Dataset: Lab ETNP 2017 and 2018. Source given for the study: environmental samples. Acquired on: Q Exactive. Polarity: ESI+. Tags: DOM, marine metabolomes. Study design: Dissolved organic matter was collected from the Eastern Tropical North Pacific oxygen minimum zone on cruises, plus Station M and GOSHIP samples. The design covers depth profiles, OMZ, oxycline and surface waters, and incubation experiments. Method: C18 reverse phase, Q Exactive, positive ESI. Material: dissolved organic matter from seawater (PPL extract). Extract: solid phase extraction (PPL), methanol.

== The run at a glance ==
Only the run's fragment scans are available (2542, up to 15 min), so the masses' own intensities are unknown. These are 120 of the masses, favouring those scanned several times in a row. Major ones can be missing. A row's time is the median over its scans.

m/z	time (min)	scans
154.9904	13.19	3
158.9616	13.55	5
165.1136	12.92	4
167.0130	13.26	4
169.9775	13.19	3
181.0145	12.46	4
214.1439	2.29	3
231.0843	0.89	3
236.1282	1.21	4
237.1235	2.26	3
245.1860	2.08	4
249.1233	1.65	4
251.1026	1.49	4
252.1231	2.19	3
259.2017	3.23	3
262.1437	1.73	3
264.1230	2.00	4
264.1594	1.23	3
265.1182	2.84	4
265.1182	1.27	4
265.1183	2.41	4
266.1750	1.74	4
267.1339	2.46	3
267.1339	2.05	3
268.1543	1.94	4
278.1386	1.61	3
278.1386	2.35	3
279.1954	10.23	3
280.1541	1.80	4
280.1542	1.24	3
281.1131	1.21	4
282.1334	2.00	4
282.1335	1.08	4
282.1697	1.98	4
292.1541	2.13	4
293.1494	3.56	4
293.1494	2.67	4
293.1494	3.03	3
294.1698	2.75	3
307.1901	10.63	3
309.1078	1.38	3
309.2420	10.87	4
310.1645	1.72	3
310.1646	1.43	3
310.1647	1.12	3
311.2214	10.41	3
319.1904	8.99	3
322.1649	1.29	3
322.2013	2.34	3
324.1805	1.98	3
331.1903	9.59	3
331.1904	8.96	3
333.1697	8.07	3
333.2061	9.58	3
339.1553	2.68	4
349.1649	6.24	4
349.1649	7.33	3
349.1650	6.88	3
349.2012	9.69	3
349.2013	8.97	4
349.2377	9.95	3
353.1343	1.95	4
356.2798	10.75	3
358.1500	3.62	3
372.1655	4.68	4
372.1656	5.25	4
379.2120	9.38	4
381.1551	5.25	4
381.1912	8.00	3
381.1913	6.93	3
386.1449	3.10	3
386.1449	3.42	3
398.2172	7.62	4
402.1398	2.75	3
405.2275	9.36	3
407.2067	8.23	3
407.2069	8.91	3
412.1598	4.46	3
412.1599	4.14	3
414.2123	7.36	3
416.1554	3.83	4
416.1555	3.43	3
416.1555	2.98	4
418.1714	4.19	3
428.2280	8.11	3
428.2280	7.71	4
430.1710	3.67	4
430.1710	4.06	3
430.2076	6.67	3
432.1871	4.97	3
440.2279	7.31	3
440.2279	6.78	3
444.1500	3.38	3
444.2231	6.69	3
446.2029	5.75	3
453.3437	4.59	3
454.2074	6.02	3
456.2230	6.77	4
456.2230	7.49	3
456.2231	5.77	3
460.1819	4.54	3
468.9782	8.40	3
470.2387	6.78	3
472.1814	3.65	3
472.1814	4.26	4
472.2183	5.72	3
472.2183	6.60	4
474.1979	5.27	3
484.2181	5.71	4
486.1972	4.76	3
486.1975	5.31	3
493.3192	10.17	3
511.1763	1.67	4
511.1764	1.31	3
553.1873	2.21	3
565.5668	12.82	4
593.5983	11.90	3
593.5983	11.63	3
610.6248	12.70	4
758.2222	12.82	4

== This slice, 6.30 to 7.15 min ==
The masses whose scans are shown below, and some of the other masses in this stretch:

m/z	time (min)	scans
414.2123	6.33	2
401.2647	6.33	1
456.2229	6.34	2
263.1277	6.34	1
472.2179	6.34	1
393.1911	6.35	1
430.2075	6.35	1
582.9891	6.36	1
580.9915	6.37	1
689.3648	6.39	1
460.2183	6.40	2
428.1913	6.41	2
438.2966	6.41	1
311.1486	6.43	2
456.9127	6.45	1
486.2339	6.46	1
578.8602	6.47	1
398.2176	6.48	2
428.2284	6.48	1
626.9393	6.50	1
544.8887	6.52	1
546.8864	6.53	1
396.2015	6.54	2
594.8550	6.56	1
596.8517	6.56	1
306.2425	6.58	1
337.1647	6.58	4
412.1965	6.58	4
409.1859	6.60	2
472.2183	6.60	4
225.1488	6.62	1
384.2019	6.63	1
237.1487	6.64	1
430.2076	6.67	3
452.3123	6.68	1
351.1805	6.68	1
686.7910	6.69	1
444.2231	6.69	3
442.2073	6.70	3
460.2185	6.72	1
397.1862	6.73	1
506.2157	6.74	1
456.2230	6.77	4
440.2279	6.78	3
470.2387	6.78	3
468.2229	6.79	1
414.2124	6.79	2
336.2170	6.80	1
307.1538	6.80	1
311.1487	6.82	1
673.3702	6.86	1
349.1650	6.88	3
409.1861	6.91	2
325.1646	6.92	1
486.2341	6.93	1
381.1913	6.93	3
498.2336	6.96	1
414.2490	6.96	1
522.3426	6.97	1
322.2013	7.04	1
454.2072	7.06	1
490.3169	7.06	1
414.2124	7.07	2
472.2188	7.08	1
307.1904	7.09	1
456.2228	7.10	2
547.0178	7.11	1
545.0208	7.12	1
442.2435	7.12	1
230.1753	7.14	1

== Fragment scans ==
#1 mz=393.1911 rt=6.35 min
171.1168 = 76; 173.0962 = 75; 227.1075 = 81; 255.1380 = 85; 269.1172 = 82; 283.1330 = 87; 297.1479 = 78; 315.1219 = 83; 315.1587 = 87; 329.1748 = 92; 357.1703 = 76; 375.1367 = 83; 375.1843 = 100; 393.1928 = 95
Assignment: Best ion formula, uncertain: C21H29O7+.
Fragment ions: 171.1168 C13H15+ | 173.0962 C12H13O+ | 227.1075 C15H15O2+ (loss of C6H14O5) | 255.1380 C17H19O2+ (loss of C4H10O5) | 283.1330 C18H19O3+ | 297.1479 C19H21O3+ | 315.1219 C18H19O5+ | 315.1587 C19H23O4+ (loss of C2H6O3) | 329.1748 C20H25O4+ (loss of CH2O2 + H2O) | 357.1703 C21H25O5+ (loss of 2 H2O) | 393.1928 C21H29O7+ (precursor)

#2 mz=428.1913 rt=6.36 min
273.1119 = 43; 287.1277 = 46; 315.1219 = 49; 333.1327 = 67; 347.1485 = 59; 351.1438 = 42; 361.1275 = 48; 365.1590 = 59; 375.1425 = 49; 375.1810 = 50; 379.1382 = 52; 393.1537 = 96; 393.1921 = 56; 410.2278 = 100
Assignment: Ion C20H30NO9+, likely [M+NH4]+ of C20H26O9; structure open.
Fragment ions: 287.1277 C17H19O4+ | 315.1219 C18H19O5+ | 333.1327 C18H21O6+ | 347.1485 C19H23O6+ | 351.1438 C18H23O7+ (loss of C2H7NO2) | 361.1275 C19H21O7+ | 365.1590 C19H25O7+ (loss of CH5NO2) | 375.1425 C20H23O7+ (loss of 2 H2O + NH3) | 379.1382 C19H23O8+ | 393.1537 C20H25O8+ (loss of H2O + NH3)

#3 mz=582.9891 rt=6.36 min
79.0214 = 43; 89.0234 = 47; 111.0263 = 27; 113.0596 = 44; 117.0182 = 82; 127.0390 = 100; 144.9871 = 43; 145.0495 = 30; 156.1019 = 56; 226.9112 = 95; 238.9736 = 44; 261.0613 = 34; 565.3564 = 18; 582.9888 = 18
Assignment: By mass alone: 156.1019 C8H14NO2+, 145.0495 C6H9O4+, 127.0390 C6H7O3+, 113.0596 C6H9O2+, 89.0234 C3H5O3+.

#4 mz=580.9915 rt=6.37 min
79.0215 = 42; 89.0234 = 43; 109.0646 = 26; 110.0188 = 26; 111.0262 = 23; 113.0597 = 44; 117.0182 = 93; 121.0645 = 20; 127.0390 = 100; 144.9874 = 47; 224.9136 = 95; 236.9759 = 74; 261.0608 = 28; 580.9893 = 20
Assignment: By mass alone: 127.0390 C6H7O3+, 121.0645 C8H9O+, 117.0182 C4H5O4+, 113.0597 C6H9O2+, 109.0646 C7H9O+, 89.0234 C3H5O3+.

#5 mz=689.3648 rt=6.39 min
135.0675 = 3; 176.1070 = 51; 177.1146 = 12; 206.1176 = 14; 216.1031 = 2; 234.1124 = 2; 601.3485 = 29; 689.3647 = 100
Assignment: Ranked ion formulas (unconfirmed): C36H53N2O11+ 0.21.

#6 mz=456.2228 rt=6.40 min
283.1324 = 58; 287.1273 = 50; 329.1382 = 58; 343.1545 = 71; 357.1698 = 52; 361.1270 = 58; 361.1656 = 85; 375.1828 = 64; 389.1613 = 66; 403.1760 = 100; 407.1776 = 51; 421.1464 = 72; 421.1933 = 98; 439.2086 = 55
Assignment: The ion is C22H34NO9+.

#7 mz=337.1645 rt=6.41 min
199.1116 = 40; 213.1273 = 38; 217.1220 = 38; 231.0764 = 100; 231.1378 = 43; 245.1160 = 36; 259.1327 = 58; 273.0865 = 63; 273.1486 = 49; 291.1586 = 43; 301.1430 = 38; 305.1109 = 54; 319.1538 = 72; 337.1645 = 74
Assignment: Ion C18H25O6+, likely [M+H]+ of C18H24O6; structure open.
Fragment ions: 199.1116 C14H15O+ (loss of C4H10O5) | 213.1273 C15H17O+ (loss of C3H8O5) | 217.1220 C14H17O2+ (loss of C4H8O4) | 231.1378 C15H19O2+ (loss of C3H6O4) | 259.1327 C16H19O3+ (loss of C2H6O3) | 273.1486 C17H21O3+ (loss of CH2O2 + H2O) | 291.1586 C17H23O4+ (loss of CH2O2) | 301.1430 C18H21O4+ (loss of 2 H2O) | 319.1538 C18H23O5+ (loss of H2O) | 337.1645 C18H25O6+ (precursor)

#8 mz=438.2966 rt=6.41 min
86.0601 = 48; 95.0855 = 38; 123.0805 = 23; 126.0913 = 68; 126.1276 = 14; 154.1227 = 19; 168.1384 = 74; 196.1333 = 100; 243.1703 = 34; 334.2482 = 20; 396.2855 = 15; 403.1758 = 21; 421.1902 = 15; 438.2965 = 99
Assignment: Ion C23H40N3O5+, likely [M+H]+ of C23H39N3O5; structure open.
Fragment ions: 86.0601 C4H8NO+ | 95.0855 C7H11+ | 123.0805 C8H11O+ | 126.0913 C7H12NO+ | 126.1276 C8H16N+ | 154.1227 C9H16NO+ | 168.1384 C10H18NO+ | 196.1333 C11H18NO2+ | 243.1703 C12H23N2O3+ (loss of C11H17NO2) | 334.2482 C19H32N3O2+ (loss of C4H8O3) | 396.2855 C21H38N3O4+ (loss of C2H2O) | 438.2965 C23H40N3O5+ (precursor)

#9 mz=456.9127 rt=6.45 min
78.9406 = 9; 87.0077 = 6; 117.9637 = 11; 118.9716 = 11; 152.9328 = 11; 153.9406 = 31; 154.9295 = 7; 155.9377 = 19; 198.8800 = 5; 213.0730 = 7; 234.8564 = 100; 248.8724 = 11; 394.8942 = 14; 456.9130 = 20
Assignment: Reads as inorganic or metal-containing ion. A better scan would help confirm this.

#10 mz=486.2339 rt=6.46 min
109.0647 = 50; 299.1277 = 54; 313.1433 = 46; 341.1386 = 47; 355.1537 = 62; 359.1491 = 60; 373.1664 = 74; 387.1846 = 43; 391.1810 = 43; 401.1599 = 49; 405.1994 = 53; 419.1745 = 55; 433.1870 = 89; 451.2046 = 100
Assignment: Best ion formula, uncertain: C23H36NO10+.

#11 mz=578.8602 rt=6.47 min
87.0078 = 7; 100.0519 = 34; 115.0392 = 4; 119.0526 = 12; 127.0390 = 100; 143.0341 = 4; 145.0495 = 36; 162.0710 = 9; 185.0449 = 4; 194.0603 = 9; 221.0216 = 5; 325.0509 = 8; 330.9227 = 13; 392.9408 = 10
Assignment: By mass alone: 145.0495 C6H9O4+, 127.0390 C6H7O3+, 87.0078 C3H3O3+.

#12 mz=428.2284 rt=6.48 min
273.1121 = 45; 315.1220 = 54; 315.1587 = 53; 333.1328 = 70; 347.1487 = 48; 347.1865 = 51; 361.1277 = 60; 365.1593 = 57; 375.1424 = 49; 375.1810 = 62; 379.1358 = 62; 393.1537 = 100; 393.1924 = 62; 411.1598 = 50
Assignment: Ion C21H34NO8+, likely [M+NH4]+ of C21H30O8; structure open.
Fragment ions: 315.1220 C18H19O5+ | 315.1587 C19H23O4+ | 333.1328 C18H21O6+ | 347.1487 C19H23O6+ | 347.1865 C20H27O5+ | 365.1593 C19H25O7+ | 375.1810 C21H27O6+ (loss of 2 H2O + NH3) | 393.1924 C21H29O7+ (loss of H2O + NH3)

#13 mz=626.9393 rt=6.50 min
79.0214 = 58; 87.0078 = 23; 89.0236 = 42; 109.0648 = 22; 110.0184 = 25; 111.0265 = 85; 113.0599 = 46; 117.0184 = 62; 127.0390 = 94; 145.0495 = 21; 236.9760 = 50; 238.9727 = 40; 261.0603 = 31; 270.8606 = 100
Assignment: By mass alone: 145.0495 C6H9O4+, 127.0390 C6H7O3+, 117.0184 C4H5O4+, 113.0599 C6H9O2+, 109.0648 C7H9O+, 89.0236 C3H5O3+, 87.0078 C3H3O3+.

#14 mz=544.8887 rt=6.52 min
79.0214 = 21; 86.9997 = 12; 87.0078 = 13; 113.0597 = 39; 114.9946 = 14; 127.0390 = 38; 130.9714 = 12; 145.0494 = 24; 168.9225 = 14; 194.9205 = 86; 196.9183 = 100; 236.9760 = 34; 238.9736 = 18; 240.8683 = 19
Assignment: By mass alone: 127.0390 C6H7O3+, 113.0597 C6H9O2+, 87.0078 C3H3O3+.

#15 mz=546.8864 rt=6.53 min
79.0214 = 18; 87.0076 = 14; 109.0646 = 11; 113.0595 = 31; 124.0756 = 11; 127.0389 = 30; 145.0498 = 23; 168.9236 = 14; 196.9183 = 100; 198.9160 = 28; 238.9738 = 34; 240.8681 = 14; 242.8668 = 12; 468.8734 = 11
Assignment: By mass alone: 145.0498 C6H9O4+, 127.0389 C6H7O3+, 124.0756 C7H10NO+, 113.0595 C6H9O2+, 109.0646 C7H9O+, 87.0076 C3H3O3+.

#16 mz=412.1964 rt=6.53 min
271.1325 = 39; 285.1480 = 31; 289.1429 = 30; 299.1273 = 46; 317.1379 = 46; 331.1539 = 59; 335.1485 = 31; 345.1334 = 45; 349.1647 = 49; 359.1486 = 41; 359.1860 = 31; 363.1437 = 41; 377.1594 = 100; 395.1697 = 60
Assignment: Best ion formula, uncertain: C20H30NO8+. This ion alone may not settle the call.
Fragment ions: 271.1325 C17H19O3+ | 285.1480 C18H21O3+ | 289.1429 C17H21O4+ (loss of C3H9NO4) | 299.1273 C18H19O4+ | 317.1379 C18H21O5+ | 331.1539 C19H23O5+ | 335.1485 C18H23O6+ (loss of C2H7NO2) | 345.1334 C19H21O6+ | 349.1647 C19H25O6+ (loss of CH5NO2) | 359.1486 C20H23O6+ (loss of 2 H2O + NH3) | 363.1437 C19H23O7+ | 377.1594 C20H25O7+ (loss of H2O + NH3) | 395.1697 C20H27O8+ (loss of NH3)

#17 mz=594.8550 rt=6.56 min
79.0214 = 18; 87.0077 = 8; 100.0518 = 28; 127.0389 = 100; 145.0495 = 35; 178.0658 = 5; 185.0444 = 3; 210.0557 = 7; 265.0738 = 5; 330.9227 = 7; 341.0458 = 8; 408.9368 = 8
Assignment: By mass alone: 145.0495 C6H9O4+, 127.0389 C6H7O3+, 87.0077 C3H3O3+.

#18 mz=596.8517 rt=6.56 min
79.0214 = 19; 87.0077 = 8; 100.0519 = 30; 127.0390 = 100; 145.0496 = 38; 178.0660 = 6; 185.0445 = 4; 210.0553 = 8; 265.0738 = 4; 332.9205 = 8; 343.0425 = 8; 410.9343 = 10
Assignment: By mass alone: 145.0496 C6H9O4+, 127.0390 C6H7O3+, 87.0077 C3H3O3+.

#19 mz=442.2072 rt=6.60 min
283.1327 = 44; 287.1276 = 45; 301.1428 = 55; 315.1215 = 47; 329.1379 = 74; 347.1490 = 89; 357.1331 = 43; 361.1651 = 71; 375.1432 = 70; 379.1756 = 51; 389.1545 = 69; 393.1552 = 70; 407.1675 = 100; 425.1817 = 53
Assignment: The ion is C21H32NO9+.
Fragment ions: 283.1327 C18H19O3+ | 301.1428 C18H21O4+ | 329.1379 C19H21O5+ | 347.1490 C19H23O6+ | 357.1331 C20H21O6+ | 361.1651 C20H25O6+ | 375.1432 C20H23O7+ | 379.1756 C20H27O7+ (loss of CH5NO2) | 393.1552 C20H25O8+ | 425.1817 C21H29O9+ (loss of NH3)

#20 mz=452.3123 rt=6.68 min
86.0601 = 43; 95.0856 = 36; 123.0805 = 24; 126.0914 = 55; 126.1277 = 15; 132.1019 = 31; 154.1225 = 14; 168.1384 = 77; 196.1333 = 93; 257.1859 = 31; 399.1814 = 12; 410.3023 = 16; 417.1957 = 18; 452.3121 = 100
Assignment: Best ion formula, uncertain: C24H42N3O5+.
Fragment ions: 86.0601 C4H8NO+ | 95.0856 C7H11+ | 123.0805 C8H11O+ | 126.0914 C7H12NO+ | 126.1277 C8H16N+ | 132.1019 C6H14NO2+ | 154.1225 C9H16NO+ | 168.1384 C10H18NO+ | 196.1333 C11H18NO2+ | 257.1859 C13H25N2O3+ (loss of C11H17NO2) | 410.3023 C22H40N3O4+ (loss of C2H2O) | 452.3121 C24H42N3O5+ (precursor)

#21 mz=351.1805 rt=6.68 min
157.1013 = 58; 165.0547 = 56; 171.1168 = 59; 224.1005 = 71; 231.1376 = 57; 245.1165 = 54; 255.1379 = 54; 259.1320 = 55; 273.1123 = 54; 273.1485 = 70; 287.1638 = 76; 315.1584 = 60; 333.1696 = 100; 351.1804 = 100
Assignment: Ion C19H27O6+, likely [M+H]+ of C19H26O6; structure open.
Fragment ions: 157.1013 C12H13+ (loss of C7H14O6) | 165.0547 C9H9O3+ (loss of C10H18O3) | 171.1168 C13H15+ (loss of C6H12O6) | 231.1376 C15H19O2+ (loss of C4H8O4) | 245.1165 C15H17O3+ (loss of C4H10O3) | 255.1379 C17H19O2+ | 259.1320 C16H19O3+ (loss of C3H8O3) | 273.1123 C16H17O4+ | 273.1485 C17H21O3+ (loss of C2H6O3) | 287.1638 C18H23O3+ (loss of CH2O2 + H2O) | 315.1584 C19H23O4+ (loss of 2 H2O) | 333.1696 C19H25O5+ (loss of H2O) | 351.1804 C19H27O6+ (precursor)

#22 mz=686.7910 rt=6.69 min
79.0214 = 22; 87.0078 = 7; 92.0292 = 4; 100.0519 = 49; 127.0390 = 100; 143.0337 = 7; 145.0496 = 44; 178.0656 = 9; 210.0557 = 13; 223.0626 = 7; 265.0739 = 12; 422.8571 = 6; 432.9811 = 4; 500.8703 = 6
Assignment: By mass alone: 145.0496 C6H9O4+, 127.0390 C6H7O3+, 87.0078 C3H3O3+.

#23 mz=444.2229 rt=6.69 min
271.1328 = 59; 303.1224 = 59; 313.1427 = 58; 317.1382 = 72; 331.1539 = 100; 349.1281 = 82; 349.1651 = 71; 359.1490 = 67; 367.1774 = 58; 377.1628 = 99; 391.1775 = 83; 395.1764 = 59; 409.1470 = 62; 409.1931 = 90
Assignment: Best ion formula, uncertain: C21H34NO9+. This ion alone may not settle the call.

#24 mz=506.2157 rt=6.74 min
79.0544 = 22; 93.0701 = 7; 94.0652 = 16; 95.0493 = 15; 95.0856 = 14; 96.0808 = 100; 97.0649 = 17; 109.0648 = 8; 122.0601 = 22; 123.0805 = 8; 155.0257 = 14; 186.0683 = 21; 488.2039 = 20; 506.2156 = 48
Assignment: Ranked ion formulas (unconfirmed): C22H37NO10P+ 0.53; C27H33NNaO7+ 0.42. Assuming C22H37NO10P+: peaks explained: 488.2039 C22H35NO9P+, 123.0805 C8H11O+, 122.0601 C7H8NO+, 109.0648 C7H9O+, 97.0649 C6H9O+, 96.0808 C6H10N+, 95.0856 C7H11+, 95.0493 C6H7O+, 94.0652 C6H8N+, 93.0701 C7H9+, 79.0544 C6H7+. Losses from the precursor: H2O to 488.2039.

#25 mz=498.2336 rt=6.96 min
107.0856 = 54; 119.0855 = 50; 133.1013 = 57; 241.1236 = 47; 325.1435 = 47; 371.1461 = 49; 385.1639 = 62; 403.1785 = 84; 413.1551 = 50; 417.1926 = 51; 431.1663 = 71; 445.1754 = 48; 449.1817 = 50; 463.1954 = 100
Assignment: Ion C24H36NO10+, likely [M+NH4]+ of C24H32O10; structure open.
Fragment ions: 107.0856 C8H11+ | 119.0855 C9H11+ | 133.1013 C10H13+ | 385.1639 C22H25O6+ | 449.1817 C23H29O9+ | 463.1954 C24H31O9+ (loss of H2O + NH3)

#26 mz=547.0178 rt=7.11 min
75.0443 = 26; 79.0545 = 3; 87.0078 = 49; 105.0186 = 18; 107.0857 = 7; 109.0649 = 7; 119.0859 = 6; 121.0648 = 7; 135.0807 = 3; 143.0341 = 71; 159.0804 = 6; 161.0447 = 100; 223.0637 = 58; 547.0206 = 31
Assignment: Ranked ion formulas (unconfirmed): C23H15O14S+ 0.15. By mass alone: 161.0447 C6H9O5+, 143.0341 C6H7O4+, 121.0648 C8H9O+, 119.0859 C9H11+, 109.0649 C7H9O+, 107.0857 C8H11+, 105.0186 C3H5O4+, 87.0078 C3H3O3+, 75.0443 C3H7O2+.

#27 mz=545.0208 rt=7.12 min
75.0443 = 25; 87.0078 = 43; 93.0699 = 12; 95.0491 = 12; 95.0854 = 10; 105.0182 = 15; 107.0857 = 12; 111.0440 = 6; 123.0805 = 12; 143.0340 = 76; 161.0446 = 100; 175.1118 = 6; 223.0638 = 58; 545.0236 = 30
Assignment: Ranked ion formulas (unconfirmed): C24H17O11S2+ 0.09. By mass alone: 161.0446 C6H9O5+, 143.0340 C6H7O4+, 123.0805 C8H11O+, 111.0440 C6H7O2+, 107.0857 C8H11+, 105.0182 C3H5O4+, 95.0854 C7H11+, 95.0491 C6H7O+, 93.0699 C7H9+, 87.0078 C3H3O3+, 75.0443 C3H7O2+.

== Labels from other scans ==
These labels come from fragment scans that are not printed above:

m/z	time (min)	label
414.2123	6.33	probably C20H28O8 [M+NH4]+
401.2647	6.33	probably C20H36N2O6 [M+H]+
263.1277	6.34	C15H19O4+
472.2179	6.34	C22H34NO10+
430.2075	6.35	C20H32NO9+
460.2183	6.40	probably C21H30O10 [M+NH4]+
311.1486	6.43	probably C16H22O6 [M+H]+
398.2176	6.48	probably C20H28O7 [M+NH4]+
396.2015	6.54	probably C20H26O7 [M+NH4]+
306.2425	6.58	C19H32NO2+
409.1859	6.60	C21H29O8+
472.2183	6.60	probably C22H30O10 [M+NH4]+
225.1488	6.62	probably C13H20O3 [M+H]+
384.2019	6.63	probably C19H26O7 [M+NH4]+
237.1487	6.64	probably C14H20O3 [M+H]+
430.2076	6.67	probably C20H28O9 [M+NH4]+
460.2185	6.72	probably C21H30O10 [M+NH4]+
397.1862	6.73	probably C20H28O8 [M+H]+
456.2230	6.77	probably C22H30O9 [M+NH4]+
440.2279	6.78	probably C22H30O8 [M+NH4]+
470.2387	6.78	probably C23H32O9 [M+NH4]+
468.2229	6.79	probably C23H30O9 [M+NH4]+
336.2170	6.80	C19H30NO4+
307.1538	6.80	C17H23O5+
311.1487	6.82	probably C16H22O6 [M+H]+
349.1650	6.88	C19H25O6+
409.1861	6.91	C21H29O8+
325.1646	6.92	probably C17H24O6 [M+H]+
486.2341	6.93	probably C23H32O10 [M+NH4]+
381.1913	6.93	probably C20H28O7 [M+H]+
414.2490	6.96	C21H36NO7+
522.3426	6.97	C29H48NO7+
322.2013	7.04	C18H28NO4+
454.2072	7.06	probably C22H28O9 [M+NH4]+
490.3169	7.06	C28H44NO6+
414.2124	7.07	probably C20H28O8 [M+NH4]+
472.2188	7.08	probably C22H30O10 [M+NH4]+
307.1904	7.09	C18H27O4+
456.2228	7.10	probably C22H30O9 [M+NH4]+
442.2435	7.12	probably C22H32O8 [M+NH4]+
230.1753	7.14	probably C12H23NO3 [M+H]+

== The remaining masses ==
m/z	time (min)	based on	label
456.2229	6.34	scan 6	probably C22H34NO9+
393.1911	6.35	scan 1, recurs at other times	tentatively C21H29O7+ (perhaps background, or a peak's tail)
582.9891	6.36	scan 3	no label
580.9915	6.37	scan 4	no label
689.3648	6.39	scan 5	no label
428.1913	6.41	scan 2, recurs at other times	probably C20H26O9 [M+NH4]+ (perhaps background, or a peak's tail)
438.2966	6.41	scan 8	probably C23H39N3O5 [M+H]+
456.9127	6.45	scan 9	probably an inorganic or metal-containing ion
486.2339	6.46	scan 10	tentatively C23H36NO10+
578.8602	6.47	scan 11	no label
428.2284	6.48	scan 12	probably C21H30O8 [M+NH4]+
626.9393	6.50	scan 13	no label
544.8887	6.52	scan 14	no label
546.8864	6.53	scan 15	no label
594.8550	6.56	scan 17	no label
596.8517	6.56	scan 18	no label
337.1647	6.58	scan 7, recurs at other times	probably C18H24O6 [M+H]+ (perhaps background, or a peak's tail)
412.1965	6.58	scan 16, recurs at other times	tentatively C20H30NO8+ (perhaps background, or a peak's tail)
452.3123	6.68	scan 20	tentatively C24H42N3O5+
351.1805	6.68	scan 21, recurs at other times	probably C19H26O6 [M+H]+ (perhaps background, or a peak's tail)
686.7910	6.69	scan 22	no label
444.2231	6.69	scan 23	tentatively C21H34NO9+
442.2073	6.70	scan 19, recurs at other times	C21H32NO9+ (perhaps background, or a peak's tail)
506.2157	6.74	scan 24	no label
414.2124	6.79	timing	probably [M+NH4]+ of the molecule that gives 397.1862 (C20H28O8)
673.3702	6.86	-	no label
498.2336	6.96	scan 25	probably C24H32O10 [M+NH4]+
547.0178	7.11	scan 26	no label
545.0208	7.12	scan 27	no label

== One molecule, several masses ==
- At 6.73 min, 2 masses probably come from one molecule, C20H28O8: 397.1862 [M+H]+ and 414.2124 [M+NH4]+.